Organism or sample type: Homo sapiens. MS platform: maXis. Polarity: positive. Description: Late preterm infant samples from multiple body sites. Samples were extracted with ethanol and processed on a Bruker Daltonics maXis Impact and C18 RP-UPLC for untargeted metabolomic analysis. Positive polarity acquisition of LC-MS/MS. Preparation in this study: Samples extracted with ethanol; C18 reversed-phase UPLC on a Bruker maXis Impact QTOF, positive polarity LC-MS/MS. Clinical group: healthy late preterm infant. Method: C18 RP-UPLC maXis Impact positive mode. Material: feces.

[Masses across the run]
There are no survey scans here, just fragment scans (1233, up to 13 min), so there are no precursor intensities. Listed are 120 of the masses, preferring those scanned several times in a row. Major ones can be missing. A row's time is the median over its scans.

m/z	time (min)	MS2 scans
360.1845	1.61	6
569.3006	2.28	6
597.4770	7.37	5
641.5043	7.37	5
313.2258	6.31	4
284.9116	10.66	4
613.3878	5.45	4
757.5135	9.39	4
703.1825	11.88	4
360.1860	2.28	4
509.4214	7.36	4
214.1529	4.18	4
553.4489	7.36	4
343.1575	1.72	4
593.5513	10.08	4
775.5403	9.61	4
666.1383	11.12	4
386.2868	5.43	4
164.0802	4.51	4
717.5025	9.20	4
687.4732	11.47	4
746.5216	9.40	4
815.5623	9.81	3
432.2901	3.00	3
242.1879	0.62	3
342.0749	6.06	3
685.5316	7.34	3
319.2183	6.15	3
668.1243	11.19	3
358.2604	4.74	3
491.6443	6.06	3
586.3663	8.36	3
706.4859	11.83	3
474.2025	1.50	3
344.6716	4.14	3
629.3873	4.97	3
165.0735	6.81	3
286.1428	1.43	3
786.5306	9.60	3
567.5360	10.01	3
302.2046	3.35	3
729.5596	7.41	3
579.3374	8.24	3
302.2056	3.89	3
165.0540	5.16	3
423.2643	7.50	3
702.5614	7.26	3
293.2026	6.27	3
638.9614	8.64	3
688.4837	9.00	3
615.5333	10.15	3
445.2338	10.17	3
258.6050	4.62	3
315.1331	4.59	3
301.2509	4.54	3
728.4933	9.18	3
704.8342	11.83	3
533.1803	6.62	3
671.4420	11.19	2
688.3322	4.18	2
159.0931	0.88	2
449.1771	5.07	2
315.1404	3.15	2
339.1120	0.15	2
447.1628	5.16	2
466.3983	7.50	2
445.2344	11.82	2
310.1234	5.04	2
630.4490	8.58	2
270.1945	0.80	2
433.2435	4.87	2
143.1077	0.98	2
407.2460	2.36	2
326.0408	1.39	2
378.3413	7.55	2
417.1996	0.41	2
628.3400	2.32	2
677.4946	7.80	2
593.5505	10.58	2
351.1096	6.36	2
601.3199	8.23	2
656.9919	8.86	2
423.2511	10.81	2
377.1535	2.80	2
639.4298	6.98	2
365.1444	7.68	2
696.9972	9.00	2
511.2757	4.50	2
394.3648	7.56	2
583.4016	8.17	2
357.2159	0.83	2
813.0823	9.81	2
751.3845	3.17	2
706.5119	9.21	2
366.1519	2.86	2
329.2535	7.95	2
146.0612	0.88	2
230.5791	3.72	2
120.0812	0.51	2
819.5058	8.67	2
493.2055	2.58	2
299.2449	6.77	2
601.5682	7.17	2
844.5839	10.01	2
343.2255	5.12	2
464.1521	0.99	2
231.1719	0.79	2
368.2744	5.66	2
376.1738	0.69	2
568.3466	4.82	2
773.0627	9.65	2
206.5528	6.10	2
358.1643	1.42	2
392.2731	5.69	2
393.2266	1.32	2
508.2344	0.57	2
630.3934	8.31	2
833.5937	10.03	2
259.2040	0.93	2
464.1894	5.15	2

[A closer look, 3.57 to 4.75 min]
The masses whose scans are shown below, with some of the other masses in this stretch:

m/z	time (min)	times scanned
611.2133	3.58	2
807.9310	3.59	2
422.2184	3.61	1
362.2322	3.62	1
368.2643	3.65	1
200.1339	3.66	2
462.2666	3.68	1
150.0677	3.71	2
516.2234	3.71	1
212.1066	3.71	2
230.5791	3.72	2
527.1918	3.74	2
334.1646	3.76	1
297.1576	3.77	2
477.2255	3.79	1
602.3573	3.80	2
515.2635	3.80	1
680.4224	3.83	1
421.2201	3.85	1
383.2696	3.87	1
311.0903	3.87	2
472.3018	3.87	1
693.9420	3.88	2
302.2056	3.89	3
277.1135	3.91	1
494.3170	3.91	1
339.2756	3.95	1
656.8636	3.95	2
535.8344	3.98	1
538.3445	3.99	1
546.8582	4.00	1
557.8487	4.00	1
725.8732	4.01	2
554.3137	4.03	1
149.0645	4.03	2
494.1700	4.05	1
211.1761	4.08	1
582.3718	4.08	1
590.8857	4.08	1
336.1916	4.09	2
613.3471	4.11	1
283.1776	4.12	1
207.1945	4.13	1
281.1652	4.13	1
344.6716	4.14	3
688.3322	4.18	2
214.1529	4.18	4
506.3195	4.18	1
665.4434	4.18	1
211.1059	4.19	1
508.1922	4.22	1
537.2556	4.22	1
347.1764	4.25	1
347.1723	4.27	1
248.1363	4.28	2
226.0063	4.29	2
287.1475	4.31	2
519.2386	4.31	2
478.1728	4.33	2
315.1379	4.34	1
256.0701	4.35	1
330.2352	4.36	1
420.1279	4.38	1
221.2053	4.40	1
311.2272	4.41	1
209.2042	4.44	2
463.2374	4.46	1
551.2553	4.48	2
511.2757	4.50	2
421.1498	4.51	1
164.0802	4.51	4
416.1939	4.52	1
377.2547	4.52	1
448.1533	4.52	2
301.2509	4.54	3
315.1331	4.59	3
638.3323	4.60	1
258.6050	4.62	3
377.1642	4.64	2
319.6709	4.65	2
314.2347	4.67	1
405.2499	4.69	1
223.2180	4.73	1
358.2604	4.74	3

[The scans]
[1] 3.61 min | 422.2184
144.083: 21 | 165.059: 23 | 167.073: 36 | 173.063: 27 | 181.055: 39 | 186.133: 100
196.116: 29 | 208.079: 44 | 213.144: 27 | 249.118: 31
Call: Best ion formula, uncertain: C22H32NO7+. This ion alone may not settle the call.

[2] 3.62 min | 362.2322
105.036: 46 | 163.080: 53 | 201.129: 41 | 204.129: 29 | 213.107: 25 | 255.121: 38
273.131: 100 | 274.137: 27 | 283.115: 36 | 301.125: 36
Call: Unassigned.

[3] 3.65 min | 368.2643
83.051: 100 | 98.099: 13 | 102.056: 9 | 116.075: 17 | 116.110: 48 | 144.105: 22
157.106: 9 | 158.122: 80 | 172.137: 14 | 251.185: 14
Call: Fragments with one fitting formula: 102.056 C4H8NO2+.

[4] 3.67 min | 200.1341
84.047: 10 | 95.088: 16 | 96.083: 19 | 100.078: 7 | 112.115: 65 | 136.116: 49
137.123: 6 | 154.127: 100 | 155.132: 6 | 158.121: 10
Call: No confident match or formula.

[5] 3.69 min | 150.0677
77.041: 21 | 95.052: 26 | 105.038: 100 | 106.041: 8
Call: Best ion formula, uncertain: C7H8N3O+. This scan alone may not settle the call. Some main peaks are unassigned, so the spectrum may be mixed.

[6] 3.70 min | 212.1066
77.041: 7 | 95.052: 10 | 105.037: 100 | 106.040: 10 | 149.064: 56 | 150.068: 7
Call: Formula candidates: C6H18N3O3S+ 0.09.

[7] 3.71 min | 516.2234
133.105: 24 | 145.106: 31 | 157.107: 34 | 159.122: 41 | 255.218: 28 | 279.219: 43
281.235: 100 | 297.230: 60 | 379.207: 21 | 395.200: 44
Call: Formula candidates: C24H38NO9S+ 0.16.

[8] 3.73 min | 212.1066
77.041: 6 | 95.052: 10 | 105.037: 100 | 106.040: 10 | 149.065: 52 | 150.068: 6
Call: Formula candidates: C6H18N3O3S+ 0.09.

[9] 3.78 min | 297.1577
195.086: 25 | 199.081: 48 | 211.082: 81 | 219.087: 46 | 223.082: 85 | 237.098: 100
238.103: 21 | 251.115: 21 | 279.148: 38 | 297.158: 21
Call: C18H21N2O2+; most likely C18H20N2O2 as [M+H]+. No structure assigned. Some main peaks are unassigned, so the spectrum may be mixed.

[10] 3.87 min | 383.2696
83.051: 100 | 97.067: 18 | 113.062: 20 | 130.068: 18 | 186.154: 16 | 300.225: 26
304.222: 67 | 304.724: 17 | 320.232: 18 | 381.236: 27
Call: Fragments with one fitting formula: 113.062 C6H9O2+, 83.051 C5H7O+.

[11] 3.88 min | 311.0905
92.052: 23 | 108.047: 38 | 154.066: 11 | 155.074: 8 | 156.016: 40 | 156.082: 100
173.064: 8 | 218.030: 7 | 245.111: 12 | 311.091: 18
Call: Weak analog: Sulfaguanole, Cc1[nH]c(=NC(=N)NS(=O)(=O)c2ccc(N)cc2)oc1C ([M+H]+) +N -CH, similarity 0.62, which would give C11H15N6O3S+.

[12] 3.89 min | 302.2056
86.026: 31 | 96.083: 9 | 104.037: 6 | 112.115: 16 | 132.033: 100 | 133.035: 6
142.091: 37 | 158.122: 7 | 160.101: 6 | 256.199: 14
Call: Neutral losses: CH2O2 to 256.199. Fragments with one fitting formula: 96.083 C6H10N+.

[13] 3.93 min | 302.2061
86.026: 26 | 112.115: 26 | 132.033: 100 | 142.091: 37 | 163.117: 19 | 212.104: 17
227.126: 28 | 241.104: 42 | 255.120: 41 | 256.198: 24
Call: Fragments with one fitting formula: 86.026 C3H4NO2+.

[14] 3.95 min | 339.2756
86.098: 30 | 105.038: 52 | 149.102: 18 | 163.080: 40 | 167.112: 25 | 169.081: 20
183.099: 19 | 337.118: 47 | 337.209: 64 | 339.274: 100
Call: Fragments with one fitting formula: 86.098 C5H12N+.

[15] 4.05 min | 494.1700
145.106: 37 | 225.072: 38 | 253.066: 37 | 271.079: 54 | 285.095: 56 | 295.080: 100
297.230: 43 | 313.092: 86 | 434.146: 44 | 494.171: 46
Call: Formula candidates: C20H32NO11S+ 0.63. Under C20H32NO11S+: assigned ions: 434.146 C18H28NO9S+, 295.080 C14H15O7+, 145.106 C8H17S+.

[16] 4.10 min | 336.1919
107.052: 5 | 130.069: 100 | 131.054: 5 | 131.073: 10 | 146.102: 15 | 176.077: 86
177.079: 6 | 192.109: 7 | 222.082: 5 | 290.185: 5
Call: Formula candidates: C14H30N3O4S+ 0.13.

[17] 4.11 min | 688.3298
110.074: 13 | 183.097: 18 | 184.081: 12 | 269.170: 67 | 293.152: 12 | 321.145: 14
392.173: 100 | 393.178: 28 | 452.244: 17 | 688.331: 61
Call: No confident match or formula.

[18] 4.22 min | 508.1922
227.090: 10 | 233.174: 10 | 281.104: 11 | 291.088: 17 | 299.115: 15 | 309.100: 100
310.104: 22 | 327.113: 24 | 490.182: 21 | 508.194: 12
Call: Formula candidates: C27H30N3O5S+ 0.08. Neutral losses: H2O to 490.182.

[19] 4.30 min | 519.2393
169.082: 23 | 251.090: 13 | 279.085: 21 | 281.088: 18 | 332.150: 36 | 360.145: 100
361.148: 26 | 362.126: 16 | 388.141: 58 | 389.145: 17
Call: Composition C26H40NaO7S+; not identified further. This ion alone may not settle the call. Some main peaks are unassigned, so the spectrum may be mixed.

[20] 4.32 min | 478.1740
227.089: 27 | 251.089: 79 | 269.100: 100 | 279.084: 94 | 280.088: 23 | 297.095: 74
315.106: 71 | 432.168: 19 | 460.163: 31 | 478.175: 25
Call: Neutral losses: H2O to 460.163, CH2O2 to 432.168.

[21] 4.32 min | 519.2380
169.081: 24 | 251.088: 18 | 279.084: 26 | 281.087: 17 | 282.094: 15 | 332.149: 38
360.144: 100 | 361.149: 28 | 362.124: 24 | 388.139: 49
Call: Best ion formula, uncertain: C26H40NaO7S+. This ion alone may not settle the call. Some main peaks are unassigned, so the spectrum may be mixed.

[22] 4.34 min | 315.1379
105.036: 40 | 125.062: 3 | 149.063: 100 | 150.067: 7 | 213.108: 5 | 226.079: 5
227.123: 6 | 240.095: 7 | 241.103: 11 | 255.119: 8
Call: Best ion formula, uncertain: C17H19N2O4+. This scan alone may not settle the call. Some main peaks are unassigned, so the spectrum may be mixed.

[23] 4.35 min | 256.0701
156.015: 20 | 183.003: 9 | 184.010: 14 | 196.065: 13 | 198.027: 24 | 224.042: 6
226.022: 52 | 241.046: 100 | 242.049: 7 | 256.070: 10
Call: Formula candidates: C11H9F3N3O+ 0.12.

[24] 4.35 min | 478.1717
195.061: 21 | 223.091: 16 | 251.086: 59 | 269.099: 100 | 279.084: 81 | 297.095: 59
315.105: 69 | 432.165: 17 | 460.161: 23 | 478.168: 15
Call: Neutral losses: H2O to 460.161, CH2O2 to 432.165.

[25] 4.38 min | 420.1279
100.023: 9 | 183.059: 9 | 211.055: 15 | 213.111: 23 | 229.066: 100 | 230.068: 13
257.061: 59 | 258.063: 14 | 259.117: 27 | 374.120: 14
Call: Formula candidates: C21H21ClF2N3O2+ 0.20. Neutral losses: CH2O2 to 374.120.

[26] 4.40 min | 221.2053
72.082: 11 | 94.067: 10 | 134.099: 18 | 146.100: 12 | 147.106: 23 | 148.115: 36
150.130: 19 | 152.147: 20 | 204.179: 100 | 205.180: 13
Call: Neutral losses: NH3 to 204.179. Fragments with one fitting formula: 150.130 C10H16N+, 94.067 C6H8N+.

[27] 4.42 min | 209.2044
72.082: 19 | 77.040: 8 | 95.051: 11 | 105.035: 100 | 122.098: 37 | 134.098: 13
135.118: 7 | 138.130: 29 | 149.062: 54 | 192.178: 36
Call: Neutral losses: NH3 to 192.178. Fragments with one fitting formula: 138.130 C9H16N+, 122.098 C8H12N+, 72.082 C4H10N+.

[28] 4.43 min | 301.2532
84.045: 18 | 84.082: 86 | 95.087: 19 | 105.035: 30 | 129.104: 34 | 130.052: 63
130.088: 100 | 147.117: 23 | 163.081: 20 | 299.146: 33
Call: Fragments with one fitting formula: 95.087 C7H11+, 84.082 C5H10N+.

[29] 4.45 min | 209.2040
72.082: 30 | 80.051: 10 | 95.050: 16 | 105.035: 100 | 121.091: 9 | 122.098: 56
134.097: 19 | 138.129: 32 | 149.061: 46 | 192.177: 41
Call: Best ion formula, uncertain: C13H25N2+. This scan alone may not settle the call. Some main peaks are unassigned, so the spectrum may be mixed.

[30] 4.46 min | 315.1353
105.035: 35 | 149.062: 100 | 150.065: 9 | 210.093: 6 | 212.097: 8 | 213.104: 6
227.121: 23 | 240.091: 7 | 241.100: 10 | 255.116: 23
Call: C17H19N2O4+; most likely C17H18N2O4 as [M+H]+. No structure assigned.
Peaks: m/z 105.035 C7H5O+ | m/z 149.062 C9H9O2+ | m/z 210.093 C14H12NO+ | m/z 213.104 C13H13N2O+ | m/z 227.121 C14H15N2O+ (C3H4O3 lost) | m/z 241.100 C14H13N2O2+ (C3H6O2 lost) | m/z 255.116 C15H15N2O2+ (C2H4O2 lost)

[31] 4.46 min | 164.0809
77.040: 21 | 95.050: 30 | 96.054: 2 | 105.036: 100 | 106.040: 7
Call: Best ion formula, uncertain: C10H11O2+. The selected precursor is its M+1 isotope peak.

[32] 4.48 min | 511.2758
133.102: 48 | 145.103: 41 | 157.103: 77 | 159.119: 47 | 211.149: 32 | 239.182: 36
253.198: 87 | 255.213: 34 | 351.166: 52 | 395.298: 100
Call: Best ion formula, uncertain: C27H43O7S+. This scan alone may not settle the call.
Peaks: m/z 133.102 C10H13+ | m/z 145.103 C11H13+ | m/z 157.103 C12H13+ | m/z 159.119 C12H15+ | m/z 211.149 C16H19+ | m/z 351.166 C19H27O4S+ | m/z 395.298 C24H43O2S+

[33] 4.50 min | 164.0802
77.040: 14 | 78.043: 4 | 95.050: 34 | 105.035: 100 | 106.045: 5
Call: C10H11O2+; most likely C10H10O2 as [M+H]+. No structure assigned. The selected precursor is its M+1 isotope peak.

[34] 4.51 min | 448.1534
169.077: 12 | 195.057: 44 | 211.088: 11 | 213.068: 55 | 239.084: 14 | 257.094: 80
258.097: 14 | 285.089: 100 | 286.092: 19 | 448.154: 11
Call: C24H22N3O6+; most likely C24H21N3O6 as [M+H]+. No structure assigned.
Peaks: m/z 169.077 C11H9N2+ | m/z 195.057 C12H7N2O+ | m/z 211.088 C13H11N2O+ | m/z 213.068 C12H9N2O2+ | m/z 239.084 C14H11N2O2+ | m/z 257.094 C14H13N2O3+ | m/z 448.154 C24H22N3O6+ (precursor)

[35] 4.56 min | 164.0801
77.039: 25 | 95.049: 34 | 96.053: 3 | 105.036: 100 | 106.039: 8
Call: C10H11O2+; most likely C10H10O2 as [M+H]+. No structure assigned. The selected precursor is its M+1 isotope peak.

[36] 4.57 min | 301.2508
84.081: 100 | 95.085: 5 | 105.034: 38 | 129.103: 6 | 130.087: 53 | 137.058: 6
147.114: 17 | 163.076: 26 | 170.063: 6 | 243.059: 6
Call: C16H32N2O3, [M+H]+: Lys-C10:0 or an isomer (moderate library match). CCCCCCCCCC(=O)NC(CCCCN)C(=O)O.
Peaks: m/z 84.081 C5H10N+ | m/z 95.085 C7H11+ | m/z 129.103 C6H13N2O+ | m/z 130.087 C6H12NO2+ | m/z 147.114 C6H15N2O2+

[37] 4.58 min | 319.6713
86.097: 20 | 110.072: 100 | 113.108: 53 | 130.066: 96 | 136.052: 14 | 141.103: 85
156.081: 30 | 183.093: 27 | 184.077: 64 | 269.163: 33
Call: Fragments with one fitting formula: 113.108 C6H13N2+, 86.097 C5H12N+.

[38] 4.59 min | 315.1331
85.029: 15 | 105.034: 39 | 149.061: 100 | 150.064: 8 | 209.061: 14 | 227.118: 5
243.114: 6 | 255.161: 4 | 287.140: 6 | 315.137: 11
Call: C17H19N2O4+; most likely C17H18N2O4 as [M+H]+. No structure assigned.
Peaks: m/z 85.029 C4H5O2+ | m/z 105.034 C7H5O+ | m/z 149.061 C9H9O2+ | m/z 209.061 C14H9O2+ | m/z 227.118 C14H15N2O+ (C3H4O3 lost) | m/z 243.114 C14H15N2O2+ (C3H4O2 lost) | m/z 287.140 C16H19N2O3+ (CO lost) | m/z 315.137 C17H19N2O4+ (precursor)

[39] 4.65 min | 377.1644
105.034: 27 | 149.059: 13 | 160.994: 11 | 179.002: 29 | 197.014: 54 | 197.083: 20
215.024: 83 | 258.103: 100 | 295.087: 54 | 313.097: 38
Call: Formula candidates: C18H25N4O3S+ 0.11.

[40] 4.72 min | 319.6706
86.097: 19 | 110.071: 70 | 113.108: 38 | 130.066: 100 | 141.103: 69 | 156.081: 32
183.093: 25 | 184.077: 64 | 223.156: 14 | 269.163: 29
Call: Fragments with one fitting formula: 113.108 C6H13N2+, 86.097 C5H12N+.

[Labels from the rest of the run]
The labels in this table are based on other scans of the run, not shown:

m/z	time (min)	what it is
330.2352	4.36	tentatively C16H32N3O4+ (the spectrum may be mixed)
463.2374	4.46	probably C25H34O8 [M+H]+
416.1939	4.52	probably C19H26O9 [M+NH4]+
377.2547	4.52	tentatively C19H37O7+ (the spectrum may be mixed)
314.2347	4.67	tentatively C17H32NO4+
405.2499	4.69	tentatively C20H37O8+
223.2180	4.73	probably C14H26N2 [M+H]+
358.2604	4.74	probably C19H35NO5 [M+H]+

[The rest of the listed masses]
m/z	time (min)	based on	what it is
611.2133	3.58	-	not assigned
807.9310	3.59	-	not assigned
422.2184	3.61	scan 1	tentatively C22H32NO7+
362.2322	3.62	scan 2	not assigned
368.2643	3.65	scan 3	not assigned
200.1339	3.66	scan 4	not assigned
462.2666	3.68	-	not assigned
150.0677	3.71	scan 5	tentatively C7H8N3O+ (the spectrum may be mixed)
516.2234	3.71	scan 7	not assigned
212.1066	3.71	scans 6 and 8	not assigned
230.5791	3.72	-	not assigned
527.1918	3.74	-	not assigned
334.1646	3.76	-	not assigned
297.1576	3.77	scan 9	probably C18H20N2O2 [M+H]+ (the spectrum may be mixed)
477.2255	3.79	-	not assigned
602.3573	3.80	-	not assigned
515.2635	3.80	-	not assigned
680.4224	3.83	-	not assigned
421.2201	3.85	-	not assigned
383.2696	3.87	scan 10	not assigned
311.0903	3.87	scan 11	not assigned
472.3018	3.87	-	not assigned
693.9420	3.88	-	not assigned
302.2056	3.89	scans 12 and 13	not assigned
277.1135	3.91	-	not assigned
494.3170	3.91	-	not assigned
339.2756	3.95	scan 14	not assigned
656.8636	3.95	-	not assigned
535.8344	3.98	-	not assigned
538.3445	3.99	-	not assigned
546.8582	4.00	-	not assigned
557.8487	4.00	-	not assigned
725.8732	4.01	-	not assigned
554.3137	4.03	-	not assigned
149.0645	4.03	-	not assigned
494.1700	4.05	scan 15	not assigned
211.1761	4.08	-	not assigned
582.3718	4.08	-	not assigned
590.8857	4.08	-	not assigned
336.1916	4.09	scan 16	not assigned
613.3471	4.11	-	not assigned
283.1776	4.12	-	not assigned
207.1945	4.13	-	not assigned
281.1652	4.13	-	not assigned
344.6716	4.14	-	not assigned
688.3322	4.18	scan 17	not assigned
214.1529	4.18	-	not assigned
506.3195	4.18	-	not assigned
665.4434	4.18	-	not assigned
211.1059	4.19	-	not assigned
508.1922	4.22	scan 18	not assigned
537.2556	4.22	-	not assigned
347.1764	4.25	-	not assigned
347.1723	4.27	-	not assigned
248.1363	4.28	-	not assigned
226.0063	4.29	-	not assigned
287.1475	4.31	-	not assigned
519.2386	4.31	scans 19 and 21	probably C26H40NaO7S+ (the spectrum may be mixed)
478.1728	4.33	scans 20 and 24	not assigned
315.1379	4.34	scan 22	tentatively C17H19N2O4+ (the spectrum may be mixed)
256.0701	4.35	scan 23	not assigned
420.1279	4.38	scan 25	not assigned
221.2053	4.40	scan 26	not assigned
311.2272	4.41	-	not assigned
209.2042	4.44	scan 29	tentatively C13H25N2+ (the spectrum may be mixed)
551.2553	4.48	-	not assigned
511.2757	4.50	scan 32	tentatively C27H43O7S+
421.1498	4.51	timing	probably [M+Na]+ of the molecule that gives 416.1939 (C19H26O9)
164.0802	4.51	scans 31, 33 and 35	perhaps an isotope peak of C10H11O2+
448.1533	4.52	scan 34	probably C24H21N3O6 [M+H]+
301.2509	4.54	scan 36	tentatively Lys-C10:0 or an isomer, C16H32N2O3 [M+H]+
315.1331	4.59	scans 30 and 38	probably C17H18N2O4 [M+H]+
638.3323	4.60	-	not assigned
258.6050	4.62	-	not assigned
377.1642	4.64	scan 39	not assigned
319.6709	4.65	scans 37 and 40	not assigned

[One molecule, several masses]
- At 4.52 min, 2 masses probably come from one molecule, C19H26O9: 416.1939 [M+NH4]+ and 421.1498 [M+Na]+.